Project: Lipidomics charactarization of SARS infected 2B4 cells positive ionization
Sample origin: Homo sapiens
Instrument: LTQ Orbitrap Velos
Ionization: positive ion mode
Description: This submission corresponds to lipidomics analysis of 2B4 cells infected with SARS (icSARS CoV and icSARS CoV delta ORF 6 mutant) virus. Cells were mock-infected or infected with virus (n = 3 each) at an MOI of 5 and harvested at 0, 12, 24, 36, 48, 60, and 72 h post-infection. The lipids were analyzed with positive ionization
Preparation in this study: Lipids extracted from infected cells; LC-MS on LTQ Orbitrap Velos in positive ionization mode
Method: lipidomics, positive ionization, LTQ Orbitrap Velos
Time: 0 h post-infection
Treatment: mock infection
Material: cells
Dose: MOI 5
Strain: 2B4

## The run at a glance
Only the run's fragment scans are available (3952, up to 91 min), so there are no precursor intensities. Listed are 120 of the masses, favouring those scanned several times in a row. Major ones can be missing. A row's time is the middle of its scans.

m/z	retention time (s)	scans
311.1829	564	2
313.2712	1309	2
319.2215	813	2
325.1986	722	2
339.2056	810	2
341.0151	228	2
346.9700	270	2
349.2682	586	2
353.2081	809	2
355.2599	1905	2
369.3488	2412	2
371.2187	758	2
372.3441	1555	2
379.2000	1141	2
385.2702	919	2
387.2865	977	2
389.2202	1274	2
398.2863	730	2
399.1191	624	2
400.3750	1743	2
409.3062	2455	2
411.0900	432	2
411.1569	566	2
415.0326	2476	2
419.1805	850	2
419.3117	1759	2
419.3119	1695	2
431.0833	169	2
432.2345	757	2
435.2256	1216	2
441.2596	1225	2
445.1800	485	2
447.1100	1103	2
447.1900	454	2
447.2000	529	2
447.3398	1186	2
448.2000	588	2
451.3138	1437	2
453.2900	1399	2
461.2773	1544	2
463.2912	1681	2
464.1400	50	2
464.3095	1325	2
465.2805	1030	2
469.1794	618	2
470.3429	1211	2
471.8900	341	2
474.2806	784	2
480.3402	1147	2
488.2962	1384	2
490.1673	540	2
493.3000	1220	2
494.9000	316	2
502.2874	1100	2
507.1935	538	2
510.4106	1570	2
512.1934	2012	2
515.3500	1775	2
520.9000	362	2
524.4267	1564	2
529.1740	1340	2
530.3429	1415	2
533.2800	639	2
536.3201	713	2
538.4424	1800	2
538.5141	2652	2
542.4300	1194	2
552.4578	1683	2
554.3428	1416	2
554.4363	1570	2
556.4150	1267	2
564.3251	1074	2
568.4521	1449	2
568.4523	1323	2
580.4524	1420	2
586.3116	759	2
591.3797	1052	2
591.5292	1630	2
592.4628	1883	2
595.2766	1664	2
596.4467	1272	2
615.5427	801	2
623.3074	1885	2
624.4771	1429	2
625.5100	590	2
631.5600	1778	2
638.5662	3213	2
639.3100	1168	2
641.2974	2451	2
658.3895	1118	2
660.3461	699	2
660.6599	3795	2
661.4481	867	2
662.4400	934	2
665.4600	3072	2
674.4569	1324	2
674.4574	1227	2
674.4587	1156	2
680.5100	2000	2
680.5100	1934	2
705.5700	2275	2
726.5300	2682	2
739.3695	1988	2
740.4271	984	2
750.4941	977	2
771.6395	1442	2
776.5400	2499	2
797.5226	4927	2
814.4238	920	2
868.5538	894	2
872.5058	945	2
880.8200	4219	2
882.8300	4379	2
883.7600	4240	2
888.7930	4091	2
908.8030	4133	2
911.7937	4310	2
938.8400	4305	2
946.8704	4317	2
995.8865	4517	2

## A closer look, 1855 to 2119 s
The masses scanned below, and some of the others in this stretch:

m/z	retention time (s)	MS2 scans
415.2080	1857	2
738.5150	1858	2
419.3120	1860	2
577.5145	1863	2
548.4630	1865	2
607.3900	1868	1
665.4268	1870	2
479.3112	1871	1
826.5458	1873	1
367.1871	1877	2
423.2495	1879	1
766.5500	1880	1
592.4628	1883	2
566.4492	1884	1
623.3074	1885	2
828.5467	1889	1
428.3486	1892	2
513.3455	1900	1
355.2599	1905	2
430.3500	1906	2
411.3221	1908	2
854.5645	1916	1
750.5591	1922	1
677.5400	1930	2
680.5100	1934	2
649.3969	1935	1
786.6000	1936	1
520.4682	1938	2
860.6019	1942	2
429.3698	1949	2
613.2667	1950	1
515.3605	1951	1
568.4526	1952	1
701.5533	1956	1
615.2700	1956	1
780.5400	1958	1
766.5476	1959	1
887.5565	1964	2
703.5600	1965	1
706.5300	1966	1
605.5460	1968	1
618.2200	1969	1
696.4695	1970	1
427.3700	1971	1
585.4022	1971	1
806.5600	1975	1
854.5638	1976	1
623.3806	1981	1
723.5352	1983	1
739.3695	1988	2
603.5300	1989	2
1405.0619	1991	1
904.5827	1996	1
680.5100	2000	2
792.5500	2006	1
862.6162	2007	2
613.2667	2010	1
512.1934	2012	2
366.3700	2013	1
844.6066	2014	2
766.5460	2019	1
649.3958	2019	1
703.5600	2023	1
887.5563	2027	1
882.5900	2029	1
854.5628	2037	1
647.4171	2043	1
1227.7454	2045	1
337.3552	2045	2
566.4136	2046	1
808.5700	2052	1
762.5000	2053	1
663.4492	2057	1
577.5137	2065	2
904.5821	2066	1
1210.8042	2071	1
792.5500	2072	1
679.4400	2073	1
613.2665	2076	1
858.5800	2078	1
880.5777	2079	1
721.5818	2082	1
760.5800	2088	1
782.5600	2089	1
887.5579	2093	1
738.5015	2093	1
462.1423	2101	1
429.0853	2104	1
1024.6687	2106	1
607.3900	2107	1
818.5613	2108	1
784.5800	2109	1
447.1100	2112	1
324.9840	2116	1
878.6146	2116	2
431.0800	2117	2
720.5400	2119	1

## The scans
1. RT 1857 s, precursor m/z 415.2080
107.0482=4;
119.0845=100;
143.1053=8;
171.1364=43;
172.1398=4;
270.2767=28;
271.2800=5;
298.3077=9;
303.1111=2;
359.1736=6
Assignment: Best ion formula, uncertain: C24H31O6+. This scan alone may not settle the call.
Fragment ions: 107.0482 = C7H7O+ | 119.0845 = C9H11+ | 143.1053 = C8H15O2+ | 171.1364 = C10H19O2+
Candidates for C24H30O6 [M+H]+, with the chance of each: Dimethyldibenzylidene sorbitol, Cc1ccc(C2OC3COC(c4ccc(C)c(C)c4)OC3C(C(O)CO)O2)cc1C 11% | CCc1ccc(C2OC3COC(c4ccc(CC)cc4)OC3C(C(O)CO)O2)cc1 6% | none of these 83%

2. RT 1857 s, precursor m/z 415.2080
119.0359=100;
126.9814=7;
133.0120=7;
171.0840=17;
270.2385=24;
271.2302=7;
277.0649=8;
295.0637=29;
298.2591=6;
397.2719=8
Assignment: Best ion formula, uncertain: C24H31O6+. This scan alone may not settle the call. Much of the strong signal is not assigned to this ion.

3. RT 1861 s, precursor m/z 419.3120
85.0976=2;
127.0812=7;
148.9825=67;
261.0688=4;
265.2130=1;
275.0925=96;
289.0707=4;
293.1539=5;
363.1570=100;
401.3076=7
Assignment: Composition C26H43O4+; not identified further. This scan alone may not settle the call. Much of the strong signal is not assigned to this ion.

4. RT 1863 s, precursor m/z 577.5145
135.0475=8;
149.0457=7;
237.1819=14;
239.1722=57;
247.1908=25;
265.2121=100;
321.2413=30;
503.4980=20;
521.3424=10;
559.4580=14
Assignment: Composition C37H69O4+; not identified further. This scan alone may not settle the call.

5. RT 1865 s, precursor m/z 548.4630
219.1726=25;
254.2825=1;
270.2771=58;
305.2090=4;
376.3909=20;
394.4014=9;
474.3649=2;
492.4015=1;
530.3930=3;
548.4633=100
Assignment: Best ion formula, uncertain: C34H62NO4+. This scan alone may not settle the call.
Fragment ions: 219.1726 = C15H23O+ | 270.2771 = C17H36NO+ | 305.2090 = C19H29O3+ | 376.3909 = C26H50N+ | 394.4014 = C26H52NO+ | 548.4633 = C34H62NO4+ precursor

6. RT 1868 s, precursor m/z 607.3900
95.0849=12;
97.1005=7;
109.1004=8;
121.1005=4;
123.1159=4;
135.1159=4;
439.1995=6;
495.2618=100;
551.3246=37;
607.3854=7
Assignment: Likely formula C38H55O4P ([M+H]+, ion C38H56O4P+).
Fragment ions: 95.0849 = C7H11+ | 97.1005 = C7H13+ | 109.1004 = C8H13+ | 121.1005 = C9H13+ | 123.1159 = C9H15+ | 439.1995 = C26H32O4P+ | 495.2618 = C30H40O4P+ | 551.3246 = C34H48O4P+ (loss of C4H8) | 607.3854 = C38H56O4P+ precursor
Candidates for C38H55O4P [M+H]+, with the chance of each: CC(C)(C)c1ccc(OP(=O)(Oc2ccc(C(C)(C)C)cc2C(C)(C)C)Oc2ccc(C(C)(C)C)cc2C(C)(C)C)cc1 (in silico) 15% | (2-tert-butylphenyl) bis(2,4-ditert-butylphenyl) phosphate, CC(C)(C)c1ccc(OP(=O)(Oc2ccccc2C(C)(C)C)Oc2ccc(C(C)(C)C)cc2C(C)(C)C)c(C(C)(C)C)c1 6% | none of these 79%

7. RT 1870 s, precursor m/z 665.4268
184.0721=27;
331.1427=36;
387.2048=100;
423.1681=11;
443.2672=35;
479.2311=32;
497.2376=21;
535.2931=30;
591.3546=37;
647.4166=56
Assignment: Precursor loses H2O to 647.4166. Formula candidates: C43H57N2O4+ 0.28.

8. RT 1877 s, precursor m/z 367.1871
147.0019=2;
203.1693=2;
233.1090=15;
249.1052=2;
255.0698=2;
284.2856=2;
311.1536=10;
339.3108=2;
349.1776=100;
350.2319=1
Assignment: Composition C23H27O4+; not identified further. This scan alone may not settle the call.
Fragment ions: 349.1776 = C23H25O3+ (loss of H2O)

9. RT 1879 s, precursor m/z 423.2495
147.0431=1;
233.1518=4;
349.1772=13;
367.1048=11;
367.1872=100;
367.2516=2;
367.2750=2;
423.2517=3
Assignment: Precursor loses C4H8 to 367.1872. Formula candidates: C27H35O4+ 0.73. If C27H35O4+: assigned product ions: 367.1872 C23H27O4+, 349.1772 C23H25O3+.

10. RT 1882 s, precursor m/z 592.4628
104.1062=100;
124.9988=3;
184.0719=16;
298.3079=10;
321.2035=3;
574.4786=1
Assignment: Likely formula C32H66NO6P ([M+H]+, ion C32H67NO6P+). Likely class: Glycerophospholipids.
Fragment ions: 104.1062 = C5H14NO+ | 184.0719 = C5H15NO4P+ | 298.3079 = C19H40NO+

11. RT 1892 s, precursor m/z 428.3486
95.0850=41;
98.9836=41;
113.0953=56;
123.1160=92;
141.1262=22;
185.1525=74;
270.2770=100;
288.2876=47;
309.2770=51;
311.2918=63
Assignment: Formula candidates: C28H46NO2+ 0.76. The first would be C28H45NO2 as [M+H]+. If C28H46NO2+: peaks explained: 311.2918 C20H39O2+, 309.2770 C20H37O2+, 288.2876 C17H38NO2+, 270.2770 C17H36NO+, 185.1525 C11H21O2+, 141.1262 C9H17O+, 123.1160 C9H15+, 113.0953 C7H13O+, 95.0850 C7H11+.

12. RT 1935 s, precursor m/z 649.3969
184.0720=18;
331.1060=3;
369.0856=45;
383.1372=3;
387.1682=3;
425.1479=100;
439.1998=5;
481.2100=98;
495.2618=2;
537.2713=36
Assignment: Formula candidates: C40H58O5P+ 0.34.

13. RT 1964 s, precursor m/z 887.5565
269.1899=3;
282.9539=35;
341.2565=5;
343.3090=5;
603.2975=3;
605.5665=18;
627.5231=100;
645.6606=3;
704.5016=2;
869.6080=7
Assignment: Likely formula C47H83O13P ([M+H]+, ion C47H84O13P+).

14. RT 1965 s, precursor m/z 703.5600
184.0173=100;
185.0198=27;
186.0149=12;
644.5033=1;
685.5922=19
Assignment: Best ion formula, uncertain: C39H78N2O6P+. The selected precursor is its M+2 isotope peak.

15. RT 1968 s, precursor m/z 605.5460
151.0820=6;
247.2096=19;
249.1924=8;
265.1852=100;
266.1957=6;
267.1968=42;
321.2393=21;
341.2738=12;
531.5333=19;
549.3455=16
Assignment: Composition C39H73O4+; not identified further. This scan alone may not settle the call.

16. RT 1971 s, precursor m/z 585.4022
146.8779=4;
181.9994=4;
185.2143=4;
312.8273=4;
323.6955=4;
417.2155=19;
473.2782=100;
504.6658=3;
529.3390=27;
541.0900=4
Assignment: Best ion formula, uncertain: C36H58O4P+.
Fragment ions: 417.2155 = C24H34O4P+ | 473.2782 = C28H42O4P+ | 529.3390 = C32H50O4P+ (loss of C4H8)

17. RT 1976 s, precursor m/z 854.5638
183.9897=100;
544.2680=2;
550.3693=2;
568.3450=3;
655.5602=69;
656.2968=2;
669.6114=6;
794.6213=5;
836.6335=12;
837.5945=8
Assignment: Best ion formula, uncertain: C50H81NO8P+. This scan alone may not settle the call.
Fragment ions: 183.9897 = C7H5O4P+• | 655.5602 = C43H75O4+

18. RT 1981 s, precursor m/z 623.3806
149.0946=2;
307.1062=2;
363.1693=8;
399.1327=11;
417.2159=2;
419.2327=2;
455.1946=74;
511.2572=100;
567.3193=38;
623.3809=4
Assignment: Precursor loses C4H8 to 567.3193. Formula candidates: C38H56O5P+ 0.33.

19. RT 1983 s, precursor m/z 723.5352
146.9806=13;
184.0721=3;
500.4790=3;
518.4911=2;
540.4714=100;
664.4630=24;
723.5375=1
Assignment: A weak lead: SM 34:2;O2, C39H77N2O6P, [M+Na]+.
Fragment ions: 146.9806 = C2H5NaO4P+ | 664.4630 = C36H68NNaO6P+ (loss of C3H9N) | 723.5375 = C39H77N2NaO6P+ precursor

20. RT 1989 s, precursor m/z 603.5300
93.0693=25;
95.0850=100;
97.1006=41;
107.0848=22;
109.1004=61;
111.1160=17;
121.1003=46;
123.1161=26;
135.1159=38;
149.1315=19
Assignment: Likely formula C39H72O5 ([M+H-H2O]+, ion C39H71O4+).
Fragment ions: 93.0693 = C7H9+ | 95.0850 = C7H11+ | 97.1006 = C7H13+ | 107.0848 = C8H11+ | 109.1004 = C8H13+ | 111.1160 = C8H15+ | 121.1003 = C9H13+ | 123.1161 = C9H15+ | 135.1159 = C10H15+ | 149.1315 = C11H17+

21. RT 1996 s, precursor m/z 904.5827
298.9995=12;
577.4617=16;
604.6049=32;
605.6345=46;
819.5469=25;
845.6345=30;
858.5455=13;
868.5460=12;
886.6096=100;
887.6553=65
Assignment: Best ion formula, uncertain: C47H87NO13P+.

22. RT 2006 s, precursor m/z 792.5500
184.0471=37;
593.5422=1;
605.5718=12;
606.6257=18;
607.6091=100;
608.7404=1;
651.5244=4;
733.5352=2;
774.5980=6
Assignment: Best ion formula, uncertain: C45H79NO8P+. This scan alone may not settle the call.

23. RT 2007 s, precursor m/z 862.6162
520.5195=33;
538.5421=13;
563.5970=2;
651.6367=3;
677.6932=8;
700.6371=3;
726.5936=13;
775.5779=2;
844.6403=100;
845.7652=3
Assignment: Best ion formula, uncertain: C46H88NO13+. This scan alone may not settle the call. Much of the strong signal is not assigned to this ion.

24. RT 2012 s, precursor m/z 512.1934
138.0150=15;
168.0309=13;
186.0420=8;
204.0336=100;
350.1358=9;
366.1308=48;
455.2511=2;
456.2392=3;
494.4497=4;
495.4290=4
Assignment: Tentatively globo-H, CC(=O)NC1C(O)OC(CO)C(O)C1OC1OC(CO)C(O)C(O)C1OC1OC(C)C(O)C(O)C1O or a related isomer (C20H35NO15, [M+H-H2O]+). This scan alone may not settle the call.
Fragment ions: 204.0336 = C3H10NO9+
Candidates for C20H35NO15 [M+H-H2O]+, with the chance of each: globo-H, CC(=O)NC1C(O)OC(CO)C(O)C1OC1OC(CO)C(O)C(O)C1OC1OC(C)C(O)C(O)C1O 28% | Glycan Le-X Trisaccharide, CC(=O)NC1C(O)OC(CO)C(OC2OC(CO)C(O)C(O)C2O)C1OC1OC(C)C(O)C(O)C1O 7% | Glycan Le-A Trisaccharide, CC(=O)NC1C(O)OC(CO)C(OC2OC(C)C(O)C(O)C2O)C1OC1OC(CO)C(O)C(O)C1O 5% | none of these 60%

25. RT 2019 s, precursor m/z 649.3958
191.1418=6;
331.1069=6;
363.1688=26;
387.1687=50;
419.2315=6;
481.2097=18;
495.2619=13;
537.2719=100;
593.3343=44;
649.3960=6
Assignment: Precursor loses C4H8 to 593.3343. Formula candidates: C40H58O5P+ 0.42.

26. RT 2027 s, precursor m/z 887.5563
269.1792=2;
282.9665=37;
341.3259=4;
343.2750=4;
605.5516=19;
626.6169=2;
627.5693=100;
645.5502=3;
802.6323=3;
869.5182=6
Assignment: A weak lead: PI 38:4, C47H83O13P, [M+H]+. This scan alone may not settle the call.
Fragment ions: 627.5693 = C42H75O3+

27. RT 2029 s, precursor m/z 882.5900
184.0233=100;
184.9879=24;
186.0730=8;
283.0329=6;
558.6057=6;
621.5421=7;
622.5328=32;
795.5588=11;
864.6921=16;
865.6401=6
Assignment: Best ion formula, uncertain: C52H85NO8P+. This scan alone may not settle the call.
Fragment ions: 184.0233 = C7H6NO5+ | 283.0329 = C12H12O6P+ | 621.5421 = C39H73O5+

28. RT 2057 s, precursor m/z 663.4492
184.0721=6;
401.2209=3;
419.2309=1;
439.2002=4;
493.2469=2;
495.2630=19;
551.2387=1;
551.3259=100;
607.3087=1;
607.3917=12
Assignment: [M+H]+ of C42H63O4P; probably Tris(2,4-di-tert-butylphenyl)phosphate, CC(C)(C)c1ccc(OP(=O)(Oc2ccc(C(C)(C)C)cc2C(C)(C)C)Oc2ccc(C(C)(C)C)cc2C(C)(C)C)c(C(C)(C)C)c1 or a near isomer. Likely class: Organic phosphoric acids and derivatives.
Fragment ions: 495.2630 = C30H40O4P+ | 551.3259 = C34H48O4P+
Candidates for C42H63O4P [M+H]+, with the chance of each: Tris(2,4-di-tert-butylphenyl)phosphate, CC(C)(C)c1ccc(OP(=O)(Oc2ccc(C(C)(C)C)cc2C(C)(C)C)Oc2ccc(C(C)(C)C)cc2C(C)(C)C)c(C(C)(C)C)c1 39% | tris(3,5-ditert-butylphenyl) phosphate, CC(C)(C)c1cc(OP(=O)(Oc2cc(C(C)(C)C)cc(C(C)(C)C)c2)Oc2cc(C(C)(C)C)cc(C(C)(C)C)c2)cc(C(C)(C)C)c1 4% | none of these 57%

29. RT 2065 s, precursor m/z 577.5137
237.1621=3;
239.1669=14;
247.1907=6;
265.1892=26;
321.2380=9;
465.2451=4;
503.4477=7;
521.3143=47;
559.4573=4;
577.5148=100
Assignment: Composition C37H69O4+; not identified further. This scan alone may not settle the call.

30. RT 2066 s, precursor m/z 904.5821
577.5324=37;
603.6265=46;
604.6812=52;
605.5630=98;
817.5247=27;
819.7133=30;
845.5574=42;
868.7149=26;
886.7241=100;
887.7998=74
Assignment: Best ion formula, uncertain: C47H87NO13P+. This scan alone may not settle the call.

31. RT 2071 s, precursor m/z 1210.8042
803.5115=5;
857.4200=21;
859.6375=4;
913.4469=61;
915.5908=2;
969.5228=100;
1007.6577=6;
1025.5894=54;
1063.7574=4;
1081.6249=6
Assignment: Best ion formula, uncertain: C61H109N11NaO12+. This scan alone may not settle the call.

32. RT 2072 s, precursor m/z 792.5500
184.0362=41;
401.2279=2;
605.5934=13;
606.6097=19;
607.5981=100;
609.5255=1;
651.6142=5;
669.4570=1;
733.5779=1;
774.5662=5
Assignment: Best ion formula, uncertain: C45H79NO8P+. This scan alone may not settle the call.

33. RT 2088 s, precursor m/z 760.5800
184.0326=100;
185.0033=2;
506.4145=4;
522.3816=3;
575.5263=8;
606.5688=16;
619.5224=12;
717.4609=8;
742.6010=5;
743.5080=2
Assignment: Composition C42H83NO8P+; not identified further. This scan alone may not settle the call.

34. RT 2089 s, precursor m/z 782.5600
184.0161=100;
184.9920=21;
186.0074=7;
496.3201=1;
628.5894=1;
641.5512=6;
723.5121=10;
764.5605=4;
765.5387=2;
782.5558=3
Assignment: Best ion formula, uncertain: C42H82NNaO8P+. Another ion of the same compound would help confirm this.

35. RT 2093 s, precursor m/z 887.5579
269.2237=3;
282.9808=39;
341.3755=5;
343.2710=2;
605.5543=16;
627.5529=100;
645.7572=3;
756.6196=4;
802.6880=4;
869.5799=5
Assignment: Likely formula C45H85O13P ([M+Na]+, ion C45H85NaO13P+). Likely class: Glycerophospholipids. This scan alone may not settle the call.
Fragment ions: 282.9808 = C5H9NaO10P+ | 341.3755 = C23H49O+

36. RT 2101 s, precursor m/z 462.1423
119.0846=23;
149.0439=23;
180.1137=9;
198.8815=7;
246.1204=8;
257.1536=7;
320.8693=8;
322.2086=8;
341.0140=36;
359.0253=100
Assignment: Low-mass fragments fit 119.0846 C9H11+.

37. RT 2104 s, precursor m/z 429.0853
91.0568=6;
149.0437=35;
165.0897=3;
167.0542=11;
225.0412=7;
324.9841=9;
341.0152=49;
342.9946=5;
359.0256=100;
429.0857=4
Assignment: Likely siloxane background ion.

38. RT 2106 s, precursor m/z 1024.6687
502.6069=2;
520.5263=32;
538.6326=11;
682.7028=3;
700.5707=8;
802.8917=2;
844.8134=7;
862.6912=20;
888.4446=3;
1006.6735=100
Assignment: Best ion formula, uncertain: C52H98NO18+.

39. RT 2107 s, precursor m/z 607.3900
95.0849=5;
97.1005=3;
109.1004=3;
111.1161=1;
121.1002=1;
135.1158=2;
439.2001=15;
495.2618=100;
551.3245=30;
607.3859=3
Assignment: Likely formula C38H55O4P ([M+H]+, ion C38H56O4P+).
Fragment ions: 95.0849 = C7H11+ | 439.2001 = C26H32O4P+ | 495.2618 = C30H40O4P+ | 551.3245 = C34H48O4P+ (loss of C4H8) | 607.3859 = C38H56O4P+ precursor
Candidates for C38H55O4P [M+H]+, with the chance of each: CC(C)(C)c1ccc(OP(=O)(Oc2ccc(C(C)(C)C)cc2C(C)(C)C)Oc2ccc(C(C)(C)C)cc2C(C)(C)C)cc1 (in silico) 16% | (2-tert-butylphenyl) bis(2,4-ditert-butylphenyl) phosphate, CC(C)(C)c1ccc(OP(=O)(Oc2ccccc2C(C)(C)C)Oc2ccc(C(C)(C)C)cc2C(C)(C)C)c(C(C)(C)C)c1 4% | none of these 80%

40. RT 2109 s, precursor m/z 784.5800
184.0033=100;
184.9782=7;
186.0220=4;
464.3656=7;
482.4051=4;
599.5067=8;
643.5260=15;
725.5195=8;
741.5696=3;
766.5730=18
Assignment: Best ion formula, uncertain: C44H83NO8P+. This scan alone may not settle the call.

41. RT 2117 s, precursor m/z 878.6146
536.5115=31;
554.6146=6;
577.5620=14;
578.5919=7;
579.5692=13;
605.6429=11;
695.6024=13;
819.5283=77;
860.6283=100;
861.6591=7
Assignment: Best ion formula, uncertain: C46H88NO14+. Another ion of the same compound would help confirm this.

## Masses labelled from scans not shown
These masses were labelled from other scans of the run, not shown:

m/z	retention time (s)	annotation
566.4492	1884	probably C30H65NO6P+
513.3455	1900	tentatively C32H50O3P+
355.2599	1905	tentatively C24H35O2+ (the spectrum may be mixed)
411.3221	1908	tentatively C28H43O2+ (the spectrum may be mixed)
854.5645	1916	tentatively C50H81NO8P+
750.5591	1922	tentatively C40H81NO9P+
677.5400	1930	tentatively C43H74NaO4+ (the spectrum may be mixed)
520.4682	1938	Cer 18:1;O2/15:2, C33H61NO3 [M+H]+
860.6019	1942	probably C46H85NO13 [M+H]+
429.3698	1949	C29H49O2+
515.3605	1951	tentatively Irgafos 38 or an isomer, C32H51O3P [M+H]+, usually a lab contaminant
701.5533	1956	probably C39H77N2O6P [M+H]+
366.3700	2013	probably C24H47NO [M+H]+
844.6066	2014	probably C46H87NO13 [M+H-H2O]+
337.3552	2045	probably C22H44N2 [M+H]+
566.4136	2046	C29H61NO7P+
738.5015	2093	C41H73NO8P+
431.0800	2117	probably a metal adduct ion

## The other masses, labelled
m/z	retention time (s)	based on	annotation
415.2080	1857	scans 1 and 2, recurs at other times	tentatively C24H31O6+ (perhaps background, or a peak's tail)
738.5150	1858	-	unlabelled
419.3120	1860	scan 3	probably C26H43O4+ (the spectrum may be mixed)
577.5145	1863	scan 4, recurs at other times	probably C37H69O4+ (perhaps background, or a peak's tail)
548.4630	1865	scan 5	tentatively C34H62NO4+
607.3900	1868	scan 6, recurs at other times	probably C38H55O4P [M+H]+ (perhaps background, or a peak's tail)
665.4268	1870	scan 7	unlabelled
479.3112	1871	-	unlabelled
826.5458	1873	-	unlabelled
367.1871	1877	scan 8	probably C23H27O4+
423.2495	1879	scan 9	unlabelled
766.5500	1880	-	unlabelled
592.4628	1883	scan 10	probably C32H66NO6P [M+H]+
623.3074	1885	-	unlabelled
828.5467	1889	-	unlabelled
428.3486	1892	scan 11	unlabelled
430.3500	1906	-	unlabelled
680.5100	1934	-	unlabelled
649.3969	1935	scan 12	unlabelled
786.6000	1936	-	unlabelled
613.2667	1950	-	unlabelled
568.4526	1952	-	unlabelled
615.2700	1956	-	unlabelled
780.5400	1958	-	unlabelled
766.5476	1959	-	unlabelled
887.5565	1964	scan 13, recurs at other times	probably C47H83O13P [M+H]+ (perhaps background, or a peak's tail)
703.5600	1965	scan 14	perhaps an isotope peak of C39H78N2O6P+
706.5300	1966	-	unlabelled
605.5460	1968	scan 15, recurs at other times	probably C39H73O4+ (perhaps background, or a peak's tail)
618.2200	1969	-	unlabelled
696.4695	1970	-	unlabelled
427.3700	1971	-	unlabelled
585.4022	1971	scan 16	tentatively C36H58O4P+
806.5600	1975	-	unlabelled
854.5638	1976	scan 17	tentatively C50H81NO8P+
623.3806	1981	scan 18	unlabelled
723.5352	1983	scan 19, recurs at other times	tentatively SM 34:2;O2, C39H77N2O6P [M+Na]+ (perhaps background, or a peak's tail)
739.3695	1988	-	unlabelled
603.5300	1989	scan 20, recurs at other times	probably C39H72O5 [M+H-H2O]+ (perhaps background, or a peak's tail)
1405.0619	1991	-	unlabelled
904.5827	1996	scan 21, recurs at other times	tentatively C47H87NO13P+ (perhaps background, or a peak's tail)
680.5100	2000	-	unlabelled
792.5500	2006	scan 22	tentatively C45H79NO8P+
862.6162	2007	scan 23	tentatively C46H88NO13+ (the spectrum may be mixed)
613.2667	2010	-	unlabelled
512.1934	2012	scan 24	tentatively globo-H or an isomer, C20H35NO15 [M+H-H2O]+
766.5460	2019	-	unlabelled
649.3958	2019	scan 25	unlabelled
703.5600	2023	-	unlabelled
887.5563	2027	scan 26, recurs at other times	tentatively PI 38:4, C47H83O13P [M+H]+ (perhaps background, or a peak's tail)
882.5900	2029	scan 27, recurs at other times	tentatively C52H85NO8P+ (perhaps background, or a peak's tail)
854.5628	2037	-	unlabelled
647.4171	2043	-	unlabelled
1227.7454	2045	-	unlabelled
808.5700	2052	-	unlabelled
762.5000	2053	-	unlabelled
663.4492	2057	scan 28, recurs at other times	likely Tris(2,4-di-tert-butylphenyl)phosphate or an isomer, C42H63O4P [M+H]+, usually a lab contaminant (perhaps background, or a peak's tail)
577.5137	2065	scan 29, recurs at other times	probably C37H69O4+ (perhaps background, or a peak's tail)
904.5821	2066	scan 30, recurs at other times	tentatively C47H87NO13P+ (perhaps background, or a peak's tail)
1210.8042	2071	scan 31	tentatively C61H109N11NaO12+
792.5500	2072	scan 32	tentatively C45H79NO8P+
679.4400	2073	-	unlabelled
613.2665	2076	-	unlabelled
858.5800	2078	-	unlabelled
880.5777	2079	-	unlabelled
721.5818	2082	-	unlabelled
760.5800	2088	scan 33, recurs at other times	probably C42H83NO8P+ (perhaps background, or a peak's tail)
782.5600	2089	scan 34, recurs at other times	tentatively C42H82NNaO8P+ (perhaps background, or a peak's tail)
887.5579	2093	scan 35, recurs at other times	probably C45H85O13P [M+Na]+ (perhaps background, or a peak's tail)
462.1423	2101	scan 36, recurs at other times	unlabelled (perhaps background, or a peak's tail)
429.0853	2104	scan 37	probably a siloxane background ion
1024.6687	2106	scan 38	tentatively C52H98NO18+
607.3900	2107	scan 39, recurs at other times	probably C38H55O4P [M+H]+ (perhaps background, or a peak's tail)
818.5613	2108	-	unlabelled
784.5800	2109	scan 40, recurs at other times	tentatively C44H83NO8P+ (perhaps background, or a peak's tail)
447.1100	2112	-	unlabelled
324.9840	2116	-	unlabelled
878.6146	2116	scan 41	tentatively C46H88NO14+
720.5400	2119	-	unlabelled